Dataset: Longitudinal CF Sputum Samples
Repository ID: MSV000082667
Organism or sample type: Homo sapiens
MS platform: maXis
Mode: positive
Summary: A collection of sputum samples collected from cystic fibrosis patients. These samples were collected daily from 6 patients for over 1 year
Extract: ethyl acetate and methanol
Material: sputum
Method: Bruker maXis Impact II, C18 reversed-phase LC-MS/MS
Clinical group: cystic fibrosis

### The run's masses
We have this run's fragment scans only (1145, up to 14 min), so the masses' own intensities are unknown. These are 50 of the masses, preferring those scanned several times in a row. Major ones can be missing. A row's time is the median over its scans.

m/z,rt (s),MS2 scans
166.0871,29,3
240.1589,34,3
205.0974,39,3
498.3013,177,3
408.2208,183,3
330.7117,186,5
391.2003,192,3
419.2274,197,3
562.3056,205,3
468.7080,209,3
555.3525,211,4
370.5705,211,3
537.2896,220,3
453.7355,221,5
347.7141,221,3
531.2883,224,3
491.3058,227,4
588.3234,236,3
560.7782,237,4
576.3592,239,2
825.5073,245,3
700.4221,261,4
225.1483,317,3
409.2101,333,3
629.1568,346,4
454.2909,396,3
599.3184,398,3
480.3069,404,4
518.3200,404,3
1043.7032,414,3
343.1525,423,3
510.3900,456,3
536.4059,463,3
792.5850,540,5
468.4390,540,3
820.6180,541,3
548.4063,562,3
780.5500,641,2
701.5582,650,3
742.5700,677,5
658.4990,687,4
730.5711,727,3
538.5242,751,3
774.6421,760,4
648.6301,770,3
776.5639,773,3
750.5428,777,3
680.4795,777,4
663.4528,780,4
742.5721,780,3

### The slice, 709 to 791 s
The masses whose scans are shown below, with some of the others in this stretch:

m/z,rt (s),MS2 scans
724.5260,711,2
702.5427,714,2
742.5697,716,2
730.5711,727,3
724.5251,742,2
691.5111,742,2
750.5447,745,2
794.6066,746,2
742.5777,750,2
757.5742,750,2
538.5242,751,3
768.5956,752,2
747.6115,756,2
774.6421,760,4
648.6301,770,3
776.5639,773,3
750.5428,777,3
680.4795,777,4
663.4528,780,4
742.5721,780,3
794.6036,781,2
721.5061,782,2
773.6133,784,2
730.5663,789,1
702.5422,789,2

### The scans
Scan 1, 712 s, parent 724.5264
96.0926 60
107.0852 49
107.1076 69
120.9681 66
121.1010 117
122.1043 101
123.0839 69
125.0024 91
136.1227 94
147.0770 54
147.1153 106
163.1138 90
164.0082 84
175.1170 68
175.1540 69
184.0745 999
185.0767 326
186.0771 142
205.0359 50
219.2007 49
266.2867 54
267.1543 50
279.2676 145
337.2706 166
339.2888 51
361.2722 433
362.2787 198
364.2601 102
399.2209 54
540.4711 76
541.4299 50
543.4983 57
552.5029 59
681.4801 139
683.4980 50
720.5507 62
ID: Best ion formula, uncertain: C41H75NO7P+. Likely class: Glycerophospholipids.
Peak formulas, by exact mass: m/z 683.4980 C39H72O7P+ | m/z 681.4801 C39H70O7P+ | m/z 362.2787 C19H41NO3P+ | m/z 361.2722 C23H37O3+ | m/z 339.2888 C21H39O3+ | m/z 337.2706 C21H37O3+ | m/z 279.2676 C19H35O+ | m/z 147.1153 C11H15+ | m/z 121.1010 C9H13+ | m/z 120.9681 C2H2O4P+ | m/z 107.0852 C8H11+

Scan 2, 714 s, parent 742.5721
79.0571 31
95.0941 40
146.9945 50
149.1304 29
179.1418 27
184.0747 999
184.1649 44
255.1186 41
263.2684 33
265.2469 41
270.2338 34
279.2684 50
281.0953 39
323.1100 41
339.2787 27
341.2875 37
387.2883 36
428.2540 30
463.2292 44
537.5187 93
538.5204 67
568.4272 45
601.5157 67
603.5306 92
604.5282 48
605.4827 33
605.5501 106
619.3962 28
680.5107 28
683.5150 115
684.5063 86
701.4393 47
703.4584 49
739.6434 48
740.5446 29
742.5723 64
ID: ether phosphatidylcholine; PC O-34:3; C42H80NO7P; [M+H]+. Only the total of carbons and double bonds is known.
Peak formulas, by exact mass: m/z 742.5723 C42H81NO7P+ (precursor) | m/z 605.5501 C39H73O4+ | m/z 604.5282 C38H70NO4+ | m/z 603.5306 C39H71O4+ | m/z 601.5157 C39H69O4+ | m/z 538.5204 C34H68NO3+ | m/z 279.2684 C19H35O+ | m/z 184.0747 C12H10NO+

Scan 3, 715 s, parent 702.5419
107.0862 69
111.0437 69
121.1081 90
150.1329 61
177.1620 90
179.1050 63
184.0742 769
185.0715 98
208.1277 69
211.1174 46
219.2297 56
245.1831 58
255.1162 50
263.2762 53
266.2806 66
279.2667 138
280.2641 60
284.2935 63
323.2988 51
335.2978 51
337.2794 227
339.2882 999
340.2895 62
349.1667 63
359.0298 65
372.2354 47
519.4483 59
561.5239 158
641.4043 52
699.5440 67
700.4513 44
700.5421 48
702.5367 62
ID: Best ion formula, uncertain: C39H77NO7P+. Likely class: Glycerophospholipids.
Peak formulas, by exact mass: m/z 702.5367 C39H77NO7P+ (precursor) | m/z 561.5239 C37H69O3+ | m/z 339.2882 C21H39O3+ | m/z 284.2935 C18H38NO+ | m/z 280.2641 C18H34NO+ | m/z 279.2667 C19H35O+ | m/z 179.1050 C11H15O2+ | m/z 177.1620 C13H21+ | m/z 111.0437 C6H7O2+ | m/z 107.0862 C8H11+

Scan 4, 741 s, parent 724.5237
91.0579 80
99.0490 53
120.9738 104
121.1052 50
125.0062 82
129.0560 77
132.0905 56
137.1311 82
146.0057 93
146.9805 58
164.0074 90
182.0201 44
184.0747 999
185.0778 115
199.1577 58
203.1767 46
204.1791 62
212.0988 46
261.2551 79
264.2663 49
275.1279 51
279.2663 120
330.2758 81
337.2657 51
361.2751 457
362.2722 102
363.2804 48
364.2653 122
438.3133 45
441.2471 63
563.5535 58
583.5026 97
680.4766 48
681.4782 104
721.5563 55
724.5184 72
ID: The ion is C41H75NO7P+.
Peak formulas, by exact mass: m/z 724.5184 C41H75NO7P+ (precursor) | m/z 681.4782 C39H70O7P+ | m/z 438.3133 C25H45NO3P+ | m/z 364.2653 C25H34NO+ | m/z 279.2663 C19H35O+ | m/z 275.1279 C16H19O4+ | m/z 264.2663 C18H34N+ | m/z 261.2551 C19H33+ | m/z 184.0747 C12H10NO+ | m/z 182.0201 C4H9NO5P+ | m/z 137.1311 C10H17+

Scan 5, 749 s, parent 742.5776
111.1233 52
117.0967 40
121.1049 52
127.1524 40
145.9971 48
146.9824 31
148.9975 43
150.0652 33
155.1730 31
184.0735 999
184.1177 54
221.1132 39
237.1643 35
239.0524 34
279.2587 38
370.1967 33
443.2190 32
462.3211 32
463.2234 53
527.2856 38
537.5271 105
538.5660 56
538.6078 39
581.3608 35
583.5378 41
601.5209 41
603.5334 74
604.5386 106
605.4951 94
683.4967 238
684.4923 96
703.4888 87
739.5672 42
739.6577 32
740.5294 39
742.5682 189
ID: Tentatively the lipid PC O-34:3 (C42H80NO7P, [M+H]+). This scan alone may not settle the call.
Peak formulas, by exact mass: m/z 742.5682 C42H81NO7P+ (precursor) | m/z 684.4923 C38H71NO7P+ | m/z 683.4967 C39H72O7P+ | m/z 605.4951 C41H65O3+ | m/z 604.5386 C35H75NO4P+ | m/z 603.5334 C39H71O4+ | m/z 601.5209 C39H69O4+ | m/z 184.0735 C5H15NO4P+

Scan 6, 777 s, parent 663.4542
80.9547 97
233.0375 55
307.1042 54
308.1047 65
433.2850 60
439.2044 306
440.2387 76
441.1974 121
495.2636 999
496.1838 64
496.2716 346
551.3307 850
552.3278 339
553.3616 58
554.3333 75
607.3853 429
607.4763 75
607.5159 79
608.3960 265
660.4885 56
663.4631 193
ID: Formula C42H63O4P, ion [M+H]+. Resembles Tris(2,4-di-tert-butylphenyl)phosphate (c1(C(C)(C)C)cc(C(C)(C)C)ccc1OP(=O)(Oc1ccc(C(C)(C)C)cc1C(C)(C)C)Oc1ccc(C(C)(C)C)cc1C(C)(C)C) but not peak for peak; possibly an isomer.
Peak formulas, by exact mass: m/z 551.3307 C34H48O4P+ | m/z 495.2636 C30H40O4P+ | m/z 439.2044 C26H32O4P+

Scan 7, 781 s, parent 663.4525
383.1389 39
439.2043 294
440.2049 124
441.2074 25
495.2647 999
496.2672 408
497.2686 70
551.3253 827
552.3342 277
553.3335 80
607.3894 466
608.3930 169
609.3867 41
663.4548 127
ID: Level 2: Tris(2,4-di-tert-butylphenyl)phosphate | C42H63O4P | [M+H]+ | CC(C)(C)c1ccc(OP(=O)(Oc2ccc(C(C)(C)C)cc2C(C)(C)C)Oc2ccc(C(C)(C)C)cc2C(C)(C)C)c(C(C)(C)C)c1.
Peak formulas, by exact mass: m/z 663.4548 C42H64O4P+ (precursor) | m/z 607.3894 C38H56O4P+ | m/z 551.3253 C34H48O4P+ | m/z 495.2647 C30H40O4P+ | m/z 439.2043 C26H32O4P+ | m/z 383.1389 C22H24O4P+

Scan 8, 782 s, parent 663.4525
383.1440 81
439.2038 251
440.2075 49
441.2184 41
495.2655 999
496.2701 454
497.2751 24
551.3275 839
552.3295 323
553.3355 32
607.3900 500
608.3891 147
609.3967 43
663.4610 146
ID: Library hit: Tris(2,4-di-tert-butylphenyl)phosphate; C42H63O4P; [M+H]+; CC(C)(C)c1ccc(OP(=O)(Oc2ccc(C(C)(C)C)cc2C(C)(C)C)Oc2ccc(C(C)(C)C)cc2C(C)(C)C)c(C(C)(C)C)c1. Stereochemistry is not determined.
Peak formulas, by exact mass: m/z 607.3900 C38H56O4P+ | m/z 551.3275 C34H48O4P+ | m/z 495.2655 C30H40O4P+ | m/z 439.2038 C26H32O4P+

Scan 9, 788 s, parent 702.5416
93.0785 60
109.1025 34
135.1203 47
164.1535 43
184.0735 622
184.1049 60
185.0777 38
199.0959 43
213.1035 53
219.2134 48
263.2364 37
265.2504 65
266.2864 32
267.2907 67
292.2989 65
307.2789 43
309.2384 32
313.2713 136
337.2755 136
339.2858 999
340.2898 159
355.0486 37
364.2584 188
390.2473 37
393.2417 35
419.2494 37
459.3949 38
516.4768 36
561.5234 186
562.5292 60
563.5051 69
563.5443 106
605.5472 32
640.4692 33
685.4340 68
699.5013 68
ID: The ion is C39H77NO7P+. Likely class: Glycerophospholipids.
Peak formulas, by exact mass: m/z 563.5051 C36H67O4+ | m/z 561.5234 C37H69O3+ | m/z 364.2584 C18H39NO4P+ | m/z 339.2858 C21H39O3+ | m/z 313.2713 C19H37O3+ | m/z 292.2989 C20H38N+ | m/z 265.2504 C18H33O+ | m/z 199.0959 C10H15O4+ | m/z 184.0735 C5H15NO4P+

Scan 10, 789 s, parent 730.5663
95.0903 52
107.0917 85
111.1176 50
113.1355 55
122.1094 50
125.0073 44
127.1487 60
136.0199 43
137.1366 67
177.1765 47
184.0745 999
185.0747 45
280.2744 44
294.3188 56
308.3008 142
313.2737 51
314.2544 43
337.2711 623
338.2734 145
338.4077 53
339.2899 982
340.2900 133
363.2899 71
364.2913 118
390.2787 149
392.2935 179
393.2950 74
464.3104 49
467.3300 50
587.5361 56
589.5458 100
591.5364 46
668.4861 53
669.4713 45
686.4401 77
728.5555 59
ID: The ion is C41H81NO7P+. Likely class: Glycerophospholipids.
Peak formulas, by exact mass: m/z 591.5364 C38H71O4+ | m/z 587.5361 C39H71O3+ | m/z 464.3104 C23H47NO6P+ | m/z 363.2899 C23H39O3+ | m/z 339.2899 C21H39O3+ | m/z 337.2711 C21H37O3+ | m/z 313.2737 C19H37O3+ | m/z 127.1487 C9H19+ | m/z 111.1176 C8H15+

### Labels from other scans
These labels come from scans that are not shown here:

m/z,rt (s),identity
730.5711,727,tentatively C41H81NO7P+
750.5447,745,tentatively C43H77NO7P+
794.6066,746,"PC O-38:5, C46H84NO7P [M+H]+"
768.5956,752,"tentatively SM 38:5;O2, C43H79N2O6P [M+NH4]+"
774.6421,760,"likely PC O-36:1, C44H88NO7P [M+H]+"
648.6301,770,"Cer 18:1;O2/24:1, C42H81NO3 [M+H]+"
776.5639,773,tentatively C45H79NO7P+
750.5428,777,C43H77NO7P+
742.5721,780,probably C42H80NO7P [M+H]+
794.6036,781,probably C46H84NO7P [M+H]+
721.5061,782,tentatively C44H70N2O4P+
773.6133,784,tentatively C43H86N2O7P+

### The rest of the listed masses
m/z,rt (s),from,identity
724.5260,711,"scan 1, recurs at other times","tentatively C41H75NO7P+ (perhaps background, or a peak's tail)"
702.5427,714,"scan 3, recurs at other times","tentatively C39H77NO7P+ (perhaps background, or a peak's tail)"
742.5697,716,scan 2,"PC O-34:3, C42H80NO7P [M+H]+"
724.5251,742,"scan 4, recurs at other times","C41H75NO7P+ (perhaps background, or a peak's tail)"
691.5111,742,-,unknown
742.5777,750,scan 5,"tentatively PC O-34:3, C42H80NO7P [M+H]+"
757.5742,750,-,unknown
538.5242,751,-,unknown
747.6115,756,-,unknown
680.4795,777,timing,"probably [M+NH4]+ of the molecule that gives 663.4528 (putatively Tris(2,4-di-tert-butylphenyl)phosphate), usually a lab contaminant"
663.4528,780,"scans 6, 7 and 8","putatively Tris(2,4-di-tert-butylphenyl)phosphate, C42H63O4P [M+H]+, usually a lab contaminant"
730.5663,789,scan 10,C41H81NO7P+
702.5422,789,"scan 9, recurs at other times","C39H77NO7P+ (perhaps background, or a peak's tail)"

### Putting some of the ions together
- At 780 s, 2 masses probably come from one molecule, putatively Tris(2,4-di-tert-butylphenyl)phosphate (C42H63O4P), usually a lab contaminant: 663.4528 [M+H]+ and 680.4795 [M+NH4]+.